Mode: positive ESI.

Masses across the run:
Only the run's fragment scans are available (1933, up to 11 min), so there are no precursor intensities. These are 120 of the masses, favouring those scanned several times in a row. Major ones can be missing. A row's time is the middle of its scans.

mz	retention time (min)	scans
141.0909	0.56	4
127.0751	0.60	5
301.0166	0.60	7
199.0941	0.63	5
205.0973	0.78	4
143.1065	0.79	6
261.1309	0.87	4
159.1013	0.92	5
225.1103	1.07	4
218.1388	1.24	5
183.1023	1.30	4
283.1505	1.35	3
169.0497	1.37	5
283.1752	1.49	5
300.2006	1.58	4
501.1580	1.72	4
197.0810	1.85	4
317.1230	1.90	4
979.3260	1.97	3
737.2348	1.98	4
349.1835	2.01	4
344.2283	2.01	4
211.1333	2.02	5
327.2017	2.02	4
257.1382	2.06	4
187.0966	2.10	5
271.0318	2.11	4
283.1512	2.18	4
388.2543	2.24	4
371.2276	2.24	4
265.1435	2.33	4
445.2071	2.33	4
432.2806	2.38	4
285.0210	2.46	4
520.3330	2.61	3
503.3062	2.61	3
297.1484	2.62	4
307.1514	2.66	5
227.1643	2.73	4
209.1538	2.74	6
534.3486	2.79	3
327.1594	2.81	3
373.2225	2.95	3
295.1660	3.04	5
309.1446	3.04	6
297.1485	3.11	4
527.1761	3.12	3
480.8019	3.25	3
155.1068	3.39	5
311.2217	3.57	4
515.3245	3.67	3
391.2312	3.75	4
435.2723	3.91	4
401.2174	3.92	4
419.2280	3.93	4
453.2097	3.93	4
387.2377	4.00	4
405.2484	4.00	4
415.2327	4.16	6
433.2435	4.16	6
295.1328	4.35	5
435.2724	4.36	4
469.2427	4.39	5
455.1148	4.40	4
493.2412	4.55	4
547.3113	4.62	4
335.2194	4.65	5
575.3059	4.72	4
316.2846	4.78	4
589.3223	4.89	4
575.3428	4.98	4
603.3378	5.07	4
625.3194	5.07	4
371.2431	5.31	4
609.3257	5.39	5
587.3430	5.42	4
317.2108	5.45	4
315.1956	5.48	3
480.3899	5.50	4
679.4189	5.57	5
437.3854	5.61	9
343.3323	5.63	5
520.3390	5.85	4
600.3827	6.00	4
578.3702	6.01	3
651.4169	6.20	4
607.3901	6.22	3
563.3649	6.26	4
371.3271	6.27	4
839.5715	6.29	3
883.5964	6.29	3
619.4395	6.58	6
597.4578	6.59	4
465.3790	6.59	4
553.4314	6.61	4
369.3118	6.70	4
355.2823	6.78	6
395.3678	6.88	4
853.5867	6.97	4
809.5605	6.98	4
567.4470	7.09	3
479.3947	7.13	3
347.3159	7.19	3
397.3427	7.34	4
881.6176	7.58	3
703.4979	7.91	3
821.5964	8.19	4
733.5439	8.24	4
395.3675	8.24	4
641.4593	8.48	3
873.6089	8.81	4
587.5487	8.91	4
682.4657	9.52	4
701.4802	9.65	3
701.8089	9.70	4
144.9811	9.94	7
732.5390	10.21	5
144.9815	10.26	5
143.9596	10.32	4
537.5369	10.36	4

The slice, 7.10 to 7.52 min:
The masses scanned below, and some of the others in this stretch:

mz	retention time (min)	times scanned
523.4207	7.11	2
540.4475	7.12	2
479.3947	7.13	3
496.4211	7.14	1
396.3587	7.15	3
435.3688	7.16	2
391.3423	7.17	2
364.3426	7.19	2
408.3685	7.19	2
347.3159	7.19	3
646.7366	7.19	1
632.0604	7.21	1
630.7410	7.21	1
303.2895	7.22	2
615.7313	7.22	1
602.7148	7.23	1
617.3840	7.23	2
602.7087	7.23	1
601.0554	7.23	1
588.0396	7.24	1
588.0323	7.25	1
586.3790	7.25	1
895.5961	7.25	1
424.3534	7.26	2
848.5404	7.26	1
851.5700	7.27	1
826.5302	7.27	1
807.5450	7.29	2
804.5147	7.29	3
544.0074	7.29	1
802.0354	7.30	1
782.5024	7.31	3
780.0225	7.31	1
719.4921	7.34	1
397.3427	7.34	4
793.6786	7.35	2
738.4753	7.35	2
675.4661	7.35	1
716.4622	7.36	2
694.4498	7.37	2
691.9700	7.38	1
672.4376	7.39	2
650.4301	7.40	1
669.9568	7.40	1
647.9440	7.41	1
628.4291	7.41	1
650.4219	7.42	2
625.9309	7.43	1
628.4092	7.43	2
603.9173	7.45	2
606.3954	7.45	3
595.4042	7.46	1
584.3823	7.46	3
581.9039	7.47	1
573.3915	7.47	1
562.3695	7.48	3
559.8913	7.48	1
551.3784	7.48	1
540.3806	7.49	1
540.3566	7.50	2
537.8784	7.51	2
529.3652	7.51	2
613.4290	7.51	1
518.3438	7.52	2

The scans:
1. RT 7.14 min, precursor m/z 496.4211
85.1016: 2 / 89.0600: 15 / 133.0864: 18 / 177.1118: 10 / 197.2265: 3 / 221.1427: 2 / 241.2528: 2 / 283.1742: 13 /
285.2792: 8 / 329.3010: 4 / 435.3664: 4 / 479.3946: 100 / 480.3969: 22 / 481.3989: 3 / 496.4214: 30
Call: [M+NH4]+ of C26H54O7; a weak lead is 3,6,9,12,15,18-Hexaoxadotriacontan-1-ol, CCCCCCCCCCCCCCOCCOCCOCCOCCOCCOCCO or something close to it. Estimated probability 0.67. Class: Organooxygen compounds.
Peak assignments: 283.1742: C12H27O7+ | 435.3664: C24H51O6+ loss of C2H7NO | 479.3946: C26H55O7+ loss of NH3 | 496.4214: precursor

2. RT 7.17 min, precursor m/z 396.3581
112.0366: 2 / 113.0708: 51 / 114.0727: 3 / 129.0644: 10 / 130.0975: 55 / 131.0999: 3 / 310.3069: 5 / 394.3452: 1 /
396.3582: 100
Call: Tentative composition C23H46N3O2+. This scan alone may not settle the call. Estimated probability 0.79.
Peak assignments: 113.0708: C5H9N2O+ | 130.0975: C5H12N3O+ | 396.3582: precursor

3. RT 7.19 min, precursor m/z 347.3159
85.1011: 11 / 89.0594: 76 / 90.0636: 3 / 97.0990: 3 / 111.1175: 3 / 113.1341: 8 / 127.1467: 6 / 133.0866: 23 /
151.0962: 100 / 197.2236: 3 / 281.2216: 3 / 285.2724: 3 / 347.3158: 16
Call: [M+H]+ of C20H42O4; probably 2-[2-(2-tetradecoxyethoxy)ethoxy]ethanol, CCCCCCCCCCCCCCOCCOCCOCCO or a near isomer. Estimated probability 0.72. Class: Organooxygen compounds.
Peak assignments: 85.1011: C6H13+ | 151.0962: C6H15O4+ | 347.3158: precursor

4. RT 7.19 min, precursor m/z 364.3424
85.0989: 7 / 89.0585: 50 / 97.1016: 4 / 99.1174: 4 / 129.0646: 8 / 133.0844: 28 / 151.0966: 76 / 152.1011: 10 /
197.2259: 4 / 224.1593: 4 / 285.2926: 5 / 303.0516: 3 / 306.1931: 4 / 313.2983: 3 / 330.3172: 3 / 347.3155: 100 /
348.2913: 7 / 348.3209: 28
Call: Elutes with scan 3, and together they fit one molecule, C20H42O4, as [M+H]+ there and [M+NH4]+ here. So this ion is probably C20H46NO4+.
Structure candidates for C20H42O4 [M+NH4]+, most likely first: 2-[2-(2-tetradecoxyethoxy)ethoxy]ethanol, CCCCCCCCCCCCCCOCCOCCOCCO (0.24) | other (0.76)
Peak assignments: 99.1174: C7H15+ | 151.0966: C6H15O4+ | 197.2259: C14H29+ | 347.3155: C20H43O4+ loss of NH3

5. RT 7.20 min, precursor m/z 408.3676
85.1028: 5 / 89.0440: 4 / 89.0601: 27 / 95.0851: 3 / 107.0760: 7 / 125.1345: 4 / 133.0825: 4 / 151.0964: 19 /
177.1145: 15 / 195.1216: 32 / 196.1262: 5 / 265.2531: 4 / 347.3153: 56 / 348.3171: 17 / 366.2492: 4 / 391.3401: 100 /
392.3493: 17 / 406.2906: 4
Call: [M+NH4]+ of C22H46O5; a weak lead is 2-[2-[2-(2-tetradecoxyethoxy)ethoxy]ethoxy]ethanol, CCCCCCCCCCCCCCOCCOCCOCCOCCO or something close to it. Estimated probability 0.58. Class: Organooxygen compounds.
Peak assignments: 151.0964: C6H15O4+ | 195.1216: C8H19O5+ | 347.3153: C20H43O4+ loss of C2H7NO | 391.3401: C22H47O5+ loss of NH3

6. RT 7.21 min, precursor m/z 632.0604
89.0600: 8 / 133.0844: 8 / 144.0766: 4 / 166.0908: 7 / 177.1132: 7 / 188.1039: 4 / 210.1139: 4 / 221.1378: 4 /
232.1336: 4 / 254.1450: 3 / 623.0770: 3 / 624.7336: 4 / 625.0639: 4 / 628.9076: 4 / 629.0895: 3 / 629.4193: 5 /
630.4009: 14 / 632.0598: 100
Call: Small ions: 144.0766 C5H10N3O2+, 89.0600 C4H9O2+. Often a marker: 89.0600 (polyethylene glycol unit); isomers are possible. No formula scored well. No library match.

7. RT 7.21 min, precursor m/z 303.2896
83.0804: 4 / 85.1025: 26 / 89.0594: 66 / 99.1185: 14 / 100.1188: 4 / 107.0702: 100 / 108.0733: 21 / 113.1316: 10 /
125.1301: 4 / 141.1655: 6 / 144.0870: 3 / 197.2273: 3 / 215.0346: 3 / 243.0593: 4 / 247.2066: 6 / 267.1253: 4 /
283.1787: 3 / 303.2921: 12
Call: Tentative composition C18H39O3+. This scan alone may not settle the call. Estimated probability 0.77.
Structure candidates for C18H38O3 [M+H]+, most likely first: 2-(2-tetradecoxyethoxy)ethanol, CCCCCCCCCCCCCCOCCOCCO (0.10) | 2-methoxy-3-tetradecoxypropan-1-ol, CCCCCCCCCCCCCCOCC(CO)OC (0.06) | 2-(2-tetradecan-4-yloxyethoxy)ethanol, CCCCCCCCCCC(CCC)OCCOCCO (0.05) | 2-(2-tetradecan-7-yloxyethoxy)ethanol, CCCCCCCC(CCCCCC)OCCOCCO (0.03) | 2-[2-(8-ethyldodecan-6-yloxy)ethoxy]ethanol, CCCCCC(CC(CC)CCCC)OCCOCCO (0.03) | other (0.73)
Peak assignments: 107.0702: C4H11O3+ | 113.1316: C8H17+ | 303.2921: precursor

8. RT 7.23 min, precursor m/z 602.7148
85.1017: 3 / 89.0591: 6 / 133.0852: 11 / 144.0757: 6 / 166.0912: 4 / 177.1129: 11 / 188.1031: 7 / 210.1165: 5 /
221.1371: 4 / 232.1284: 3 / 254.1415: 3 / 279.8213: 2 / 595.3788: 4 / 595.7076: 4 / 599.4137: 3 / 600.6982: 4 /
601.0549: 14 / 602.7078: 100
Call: Small ions: 89.0591 C4H9O2+, 85.1017 C6H13+. Often a marker: 89.0591 (polyethylene glycol unit); isomers are possible. No formula scored well. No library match.

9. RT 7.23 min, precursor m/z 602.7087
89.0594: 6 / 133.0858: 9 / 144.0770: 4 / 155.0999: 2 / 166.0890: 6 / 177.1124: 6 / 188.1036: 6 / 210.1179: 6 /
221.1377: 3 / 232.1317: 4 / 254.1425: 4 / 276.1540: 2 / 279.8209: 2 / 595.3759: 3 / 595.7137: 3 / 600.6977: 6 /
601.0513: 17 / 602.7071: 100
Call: Small ions: 89.0594 C4H9O2+. Often a marker: 89.0594 (polyethylene glycol unit); isomers are possible. No formula scored well. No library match.

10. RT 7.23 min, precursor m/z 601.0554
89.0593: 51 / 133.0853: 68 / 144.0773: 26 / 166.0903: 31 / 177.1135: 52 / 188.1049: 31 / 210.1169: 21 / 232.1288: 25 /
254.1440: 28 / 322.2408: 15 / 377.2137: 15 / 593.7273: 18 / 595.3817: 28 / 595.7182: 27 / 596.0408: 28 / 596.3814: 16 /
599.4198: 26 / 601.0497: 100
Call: Small ions: 89.0593 C4H9O2+. Often a marker: 89.0593 (polyethylene glycol unit); isomers are possible. No formula scored well. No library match.

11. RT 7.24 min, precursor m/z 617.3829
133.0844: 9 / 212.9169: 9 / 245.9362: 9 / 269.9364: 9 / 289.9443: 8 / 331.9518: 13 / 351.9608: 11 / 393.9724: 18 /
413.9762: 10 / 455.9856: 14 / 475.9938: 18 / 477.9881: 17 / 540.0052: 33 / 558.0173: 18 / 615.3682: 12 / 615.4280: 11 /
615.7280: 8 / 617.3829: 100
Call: No formula scored well. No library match.

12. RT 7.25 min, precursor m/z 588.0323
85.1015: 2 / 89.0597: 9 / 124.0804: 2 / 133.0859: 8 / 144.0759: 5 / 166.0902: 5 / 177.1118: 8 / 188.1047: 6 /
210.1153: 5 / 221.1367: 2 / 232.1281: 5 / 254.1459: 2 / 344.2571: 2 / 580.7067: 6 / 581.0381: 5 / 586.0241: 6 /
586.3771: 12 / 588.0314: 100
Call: Small ions: 144.0759 C5H10N3O2+, 89.0597 C4H9O2+, 85.1015 C6H13+. Often a marker: 89.0597 (polyethylene glycol unit); isomers are possible. No formula scored well. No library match.

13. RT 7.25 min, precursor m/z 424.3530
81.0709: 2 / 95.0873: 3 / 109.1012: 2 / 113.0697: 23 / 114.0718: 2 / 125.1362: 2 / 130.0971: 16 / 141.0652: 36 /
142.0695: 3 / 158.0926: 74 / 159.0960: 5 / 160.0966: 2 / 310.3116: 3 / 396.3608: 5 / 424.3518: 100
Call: Tentative composition C24H46N3O3+. This scan alone may not settle the call. Estimated probability 0.89.
Peak assignments: 130.0971: C5H12N3O+ | 141.0652: C6H9N2O2+ | 158.0926: C6H12N3O2+ | 424.3518: precursor

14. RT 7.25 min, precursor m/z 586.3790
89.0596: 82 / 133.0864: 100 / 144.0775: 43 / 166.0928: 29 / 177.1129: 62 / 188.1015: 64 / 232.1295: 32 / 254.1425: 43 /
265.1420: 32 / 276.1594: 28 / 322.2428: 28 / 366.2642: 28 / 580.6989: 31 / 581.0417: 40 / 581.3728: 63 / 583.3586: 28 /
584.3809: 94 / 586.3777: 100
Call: Tentative composition C27H56NO12+. This spectrum alone may not be enough to confirm it.

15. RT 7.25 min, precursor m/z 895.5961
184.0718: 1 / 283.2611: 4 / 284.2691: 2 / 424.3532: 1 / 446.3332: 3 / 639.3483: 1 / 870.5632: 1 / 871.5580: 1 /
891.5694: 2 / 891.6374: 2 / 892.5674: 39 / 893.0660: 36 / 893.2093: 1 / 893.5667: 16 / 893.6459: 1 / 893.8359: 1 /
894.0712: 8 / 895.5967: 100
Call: Tentative composition C44H88NaO16+. This ion alone may not settle the call.

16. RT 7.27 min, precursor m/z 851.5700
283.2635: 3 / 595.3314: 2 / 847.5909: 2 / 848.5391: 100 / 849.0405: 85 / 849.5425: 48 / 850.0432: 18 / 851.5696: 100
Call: Tentative composition C42H84NaO15+. This ion alone may not settle the call.

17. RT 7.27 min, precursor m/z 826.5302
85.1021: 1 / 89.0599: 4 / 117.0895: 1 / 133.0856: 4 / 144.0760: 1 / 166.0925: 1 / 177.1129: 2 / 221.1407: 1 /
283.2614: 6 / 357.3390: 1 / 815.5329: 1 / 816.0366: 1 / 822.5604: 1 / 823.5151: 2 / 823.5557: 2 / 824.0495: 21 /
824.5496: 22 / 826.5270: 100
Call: Small ions: 89.0599 C4H9O2+. Often a marker: 89.0599 (polyethylene glycol unit); isomers are possible. No formula scored well. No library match.

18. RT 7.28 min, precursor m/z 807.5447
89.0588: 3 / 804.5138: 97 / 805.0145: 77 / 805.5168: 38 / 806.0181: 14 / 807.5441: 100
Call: Tentative composition C40H80NaO14+. This ion alone may not settle the call.

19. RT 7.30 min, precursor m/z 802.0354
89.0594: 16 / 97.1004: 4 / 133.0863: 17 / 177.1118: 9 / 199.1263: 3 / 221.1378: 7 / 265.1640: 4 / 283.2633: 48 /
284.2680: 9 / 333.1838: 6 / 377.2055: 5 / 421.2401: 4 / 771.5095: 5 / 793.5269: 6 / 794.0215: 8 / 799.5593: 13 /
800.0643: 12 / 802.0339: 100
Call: Small ions: 97.1004 C7H13+, 89.0594 C4H9O2+. Often a marker: 89.0594 (polyethylene glycol unit); isomers are possible. No formula scored well. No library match.

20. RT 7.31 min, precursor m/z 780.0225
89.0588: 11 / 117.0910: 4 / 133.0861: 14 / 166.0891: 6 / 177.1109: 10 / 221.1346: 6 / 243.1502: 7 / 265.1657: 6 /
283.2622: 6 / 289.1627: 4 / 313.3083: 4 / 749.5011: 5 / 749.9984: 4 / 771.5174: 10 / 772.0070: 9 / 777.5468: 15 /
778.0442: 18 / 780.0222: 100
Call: Small ions: 117.0910 C6H13O2+. No formula scored well. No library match.

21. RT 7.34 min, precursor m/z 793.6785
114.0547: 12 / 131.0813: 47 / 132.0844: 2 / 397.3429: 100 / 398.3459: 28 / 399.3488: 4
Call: Tentative composition C46H89N4O6+. This ion alone may not settle the call. Estimated probability 0.65.
Peak assignments: 114.0547: C5H8NO2+ | 131.0813: C5H11N2O2+ | 397.3429: C23H45N2O3+

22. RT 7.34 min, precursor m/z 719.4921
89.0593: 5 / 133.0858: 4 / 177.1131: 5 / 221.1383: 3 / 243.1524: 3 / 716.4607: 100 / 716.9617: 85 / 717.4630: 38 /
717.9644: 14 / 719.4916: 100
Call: Tentative composition C36H72NaO12+. Much of the strong signal is not assigned to this ion.

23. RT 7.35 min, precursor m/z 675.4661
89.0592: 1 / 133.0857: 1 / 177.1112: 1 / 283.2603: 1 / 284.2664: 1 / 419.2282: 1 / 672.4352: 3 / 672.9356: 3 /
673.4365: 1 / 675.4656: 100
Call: Tentative composition C34H68NaO11+.

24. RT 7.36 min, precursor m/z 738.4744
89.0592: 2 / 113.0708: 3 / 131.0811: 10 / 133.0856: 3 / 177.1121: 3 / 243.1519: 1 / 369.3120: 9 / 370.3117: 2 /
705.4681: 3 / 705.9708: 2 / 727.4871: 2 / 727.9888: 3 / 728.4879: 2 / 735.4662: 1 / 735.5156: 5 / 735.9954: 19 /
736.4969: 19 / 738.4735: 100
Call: Small ions: 131.0811 C5H11N2O2+, 113.0708 C5H9N2O+, 89.0592 C4H9O2+. No formula scored well. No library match.

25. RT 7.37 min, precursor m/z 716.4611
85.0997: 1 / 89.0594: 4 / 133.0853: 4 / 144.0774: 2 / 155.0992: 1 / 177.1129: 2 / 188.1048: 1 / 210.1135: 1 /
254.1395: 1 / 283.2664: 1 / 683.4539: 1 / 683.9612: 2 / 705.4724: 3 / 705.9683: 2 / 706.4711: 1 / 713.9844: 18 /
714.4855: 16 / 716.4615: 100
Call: Tentative composition C34H70NO12S+. This scan alone may not settle the call.

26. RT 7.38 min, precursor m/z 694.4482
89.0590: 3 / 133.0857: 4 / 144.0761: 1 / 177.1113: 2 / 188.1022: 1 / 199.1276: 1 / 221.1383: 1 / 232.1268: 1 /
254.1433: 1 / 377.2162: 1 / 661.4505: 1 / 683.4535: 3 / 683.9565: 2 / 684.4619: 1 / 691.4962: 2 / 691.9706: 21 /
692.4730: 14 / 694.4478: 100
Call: Small ions: 89.0590 C4H9O2+. No formula scored well. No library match.

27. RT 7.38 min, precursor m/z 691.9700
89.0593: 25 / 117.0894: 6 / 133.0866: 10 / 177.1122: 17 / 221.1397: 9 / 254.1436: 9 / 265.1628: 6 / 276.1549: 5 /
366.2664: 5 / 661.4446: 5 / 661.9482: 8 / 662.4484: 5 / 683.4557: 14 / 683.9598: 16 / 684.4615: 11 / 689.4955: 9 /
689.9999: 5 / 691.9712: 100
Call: Small ions: 89.0593 C4H9O2+. Often a marker: 89.0593 (polyethylene glycol unit); isomers are possible. No formula scored well. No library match.

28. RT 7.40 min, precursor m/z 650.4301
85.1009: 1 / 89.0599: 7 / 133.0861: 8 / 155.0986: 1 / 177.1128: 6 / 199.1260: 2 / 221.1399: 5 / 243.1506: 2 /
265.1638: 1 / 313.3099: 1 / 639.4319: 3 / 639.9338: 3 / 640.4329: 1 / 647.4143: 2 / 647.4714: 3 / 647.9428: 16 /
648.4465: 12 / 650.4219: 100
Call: Small ions: 89.0599 C4H9O2+, 85.1009 C6H13+. Often a marker: 89.0599 (polyethylene glycol unit); isomers are possible. No formula scored well. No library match.

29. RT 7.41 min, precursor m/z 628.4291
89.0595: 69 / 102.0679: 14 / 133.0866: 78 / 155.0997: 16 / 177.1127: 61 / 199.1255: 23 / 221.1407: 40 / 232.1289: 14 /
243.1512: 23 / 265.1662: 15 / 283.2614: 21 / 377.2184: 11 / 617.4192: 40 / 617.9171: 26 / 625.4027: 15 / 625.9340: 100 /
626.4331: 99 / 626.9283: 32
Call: Small ions: 89.0595 C4H9O2+. Often a marker: 89.0595 (polyethylene glycol unit); isomers are possible. No formula scored well. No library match.

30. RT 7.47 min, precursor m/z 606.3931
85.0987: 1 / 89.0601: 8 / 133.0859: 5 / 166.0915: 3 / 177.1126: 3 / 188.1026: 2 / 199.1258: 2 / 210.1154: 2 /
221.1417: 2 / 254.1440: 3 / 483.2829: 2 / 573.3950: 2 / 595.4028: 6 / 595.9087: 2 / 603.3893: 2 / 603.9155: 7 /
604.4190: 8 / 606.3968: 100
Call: Small ions: 89.0601 C4H9O2+. Often a marker: 89.0601 (polyethylene glycol unit); isomers are possible. No formula scored well. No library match.

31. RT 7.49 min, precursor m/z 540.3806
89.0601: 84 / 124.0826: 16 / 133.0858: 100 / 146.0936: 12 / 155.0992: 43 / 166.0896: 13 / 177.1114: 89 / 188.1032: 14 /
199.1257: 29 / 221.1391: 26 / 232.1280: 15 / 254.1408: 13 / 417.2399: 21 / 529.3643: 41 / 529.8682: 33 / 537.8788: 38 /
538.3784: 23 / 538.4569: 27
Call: Small ions: 89.0601 C4H9O2+. Often a marker: 89.0601 (polyethylene glycol unit); isomers are possible. No formula scored well. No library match.

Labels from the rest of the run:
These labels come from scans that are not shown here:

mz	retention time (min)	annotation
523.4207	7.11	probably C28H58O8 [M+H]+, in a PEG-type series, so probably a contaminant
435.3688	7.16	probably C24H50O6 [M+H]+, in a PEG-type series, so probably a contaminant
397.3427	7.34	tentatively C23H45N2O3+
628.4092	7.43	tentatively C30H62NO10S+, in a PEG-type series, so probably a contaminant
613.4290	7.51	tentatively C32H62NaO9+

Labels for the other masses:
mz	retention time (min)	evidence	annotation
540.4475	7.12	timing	probably [M+NH4]+ of the molecule that gives 523.4207 (C28H58O8), in a PEG-type series, so probably a contaminant
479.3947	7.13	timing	probably [M+H]+ of the molecule that gives 496.4211 (tentatively 3,6,9,12,15,18-Hexaoxadotriacontan-1-ol or an isomer), usually a lab contaminant
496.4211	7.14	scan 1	tentatively 3,6,9,12,15,18-Hexaoxadotriacontan-1-ol or an isomer, C26H54O7 [M+NH4]+, usually a lab contaminant
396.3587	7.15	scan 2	tentatively C23H46N3O2+
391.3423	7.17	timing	probably [M+H]+ of the molecule that gives 408.3685 (C22H46O5), usually a lab contaminant
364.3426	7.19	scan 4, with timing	probably [M+NH4]+ of the molecule that gives 347.3159 (likely 2-[2-(2-tetradecoxyethoxy)ethoxy]ethanol or an isomer), usually a lab contaminant
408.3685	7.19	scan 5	tentatively 2-[2-[2-(2-tetradecoxyethoxy)ethoxy]ethoxy]ethanol or an isomer, C22H46O5 [M+NH4]+, usually a lab contaminant
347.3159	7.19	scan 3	likely 2-[2-(2-tetradecoxyethoxy)ethoxy]ethanol or an isomer, C20H42O4 [M+H]+, usually a lab contaminant
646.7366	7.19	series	probably an ethoxylated polymer, in a series with steps of C2H4O
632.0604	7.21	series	probably an ethoxylated polymer, in a series with steps of C2H4O
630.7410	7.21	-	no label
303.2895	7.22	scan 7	tentatively C18H39O3+, in a PEG-type series, so probably a contaminant
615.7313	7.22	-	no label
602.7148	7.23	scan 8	no label
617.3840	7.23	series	probably an ethoxylated polymer, in a series with steps of C2H4O
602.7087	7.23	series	probably an ethoxylated polymer, in a series with steps of C2H4O
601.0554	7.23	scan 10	no label
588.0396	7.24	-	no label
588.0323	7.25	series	probably an ethoxylated polymer, in a series with steps of C2H4O
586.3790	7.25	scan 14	tentatively C27H56NO12+
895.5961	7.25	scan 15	tentatively C44H88NaO16+
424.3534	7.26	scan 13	tentatively C24H46N3O3+
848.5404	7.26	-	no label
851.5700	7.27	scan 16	tentatively C42H84NaO15+
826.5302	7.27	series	probably an ethoxylated polymer, in a series with steps of C2H4O
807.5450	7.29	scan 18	tentatively C40H80NaO14+
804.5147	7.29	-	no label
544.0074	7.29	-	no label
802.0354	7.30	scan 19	no label
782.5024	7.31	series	probably an ethoxylated polymer, in a series with steps of C2H4O
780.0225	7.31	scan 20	no label
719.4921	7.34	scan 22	tentatively C36H72NaO12+ (the spectrum may be mixed)
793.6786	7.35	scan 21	tentatively C46H89N4O6+
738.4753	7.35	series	probably an ethoxylated polymer, in a series with steps of C2H4O
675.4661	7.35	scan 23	tentatively C34H68NaO11+
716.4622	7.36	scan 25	tentatively C34H70NO12S+, in a PEG-type series, so probably a contaminant
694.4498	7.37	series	probably an ethoxylated polymer, in a series with steps of C2H4O
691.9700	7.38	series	probably an ethoxylated polymer, in a series with steps of C2H4O
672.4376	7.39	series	probably an ethoxylated polymer, in a series with steps of C2H4O
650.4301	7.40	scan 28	no label
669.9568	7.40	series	probably an ethoxylated polymer, in a series with steps of C2H4O
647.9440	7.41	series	probably an ethoxylated polymer, in a series with steps of C2H4O
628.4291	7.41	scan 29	no label
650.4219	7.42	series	probably an ethoxylated polymer, in a series with steps of C2H4O
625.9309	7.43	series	probably an ethoxylated polymer, in a series with steps of C2H4O
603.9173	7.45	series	probably an ethoxylated polymer, in a series with steps of C2H4O
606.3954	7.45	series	probably an ethoxylated polymer, in a series with steps of C2H4O
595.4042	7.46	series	probably an ethoxylated polymer, in a series with steps of C2H4O
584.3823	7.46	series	probably an ethoxylated polymer, in a series with steps of C2H4O
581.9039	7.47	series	probably an ethoxylated polymer, in a series with steps of C2H4O
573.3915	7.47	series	probably an ethoxylated polymer, in a series with steps of C2H4O
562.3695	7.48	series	probably an ethoxylated polymer, in a series with steps of C2H4O
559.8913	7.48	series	probably an ethoxylated polymer, in a series with steps of C2H4O
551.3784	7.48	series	probably an ethoxylated polymer, in a series with steps of C2H4O
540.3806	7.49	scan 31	no label
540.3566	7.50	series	probably an ethoxylated polymer, in a series with steps of C2H4O
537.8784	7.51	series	probably an ethoxylated polymer, in a series with steps of C2H4O
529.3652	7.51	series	probably an ethoxylated polymer, in a series with steps of C2H4O
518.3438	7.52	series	probably an ethoxylated polymer, in a series with steps of C2H4O

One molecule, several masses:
- At 7.11 min, 2 masses probably come from one molecule, C28H58O8, in a PEG-type series, so probably a contaminant: 523.4207 [M+H]+ and 540.4475 [M+NH4]+.
- At 7.14 min, 2 masses probably come from one molecule, tentatively 3,6,9,12,15,18-Hexaoxadotriacontan-1-ol or an isomer (C26H54O7), usually a lab contaminant: 496.4211 [M+NH4]+ and 479.3947 [M+H]+.
- At 7.19 min, 2 masses probably come from one molecule, tentatively 2-[2-[2-(2-tetradecoxyethoxy)ethoxy]ethoxy]ethanol or an isomer (C22H46O5), usually a lab contaminant: 408.3685 [M+NH4]+ and 391.3423 [M+H]+.
- At 7.19 min, 2 masses probably come from one molecule, likely 2-[2-(2-tetradecoxyethoxy)ethoxy]ethanol or an isomer (C20H42O4), usually a lab contaminant: 347.3159 [M+H]+ and 364.3426 [M+NH4]+.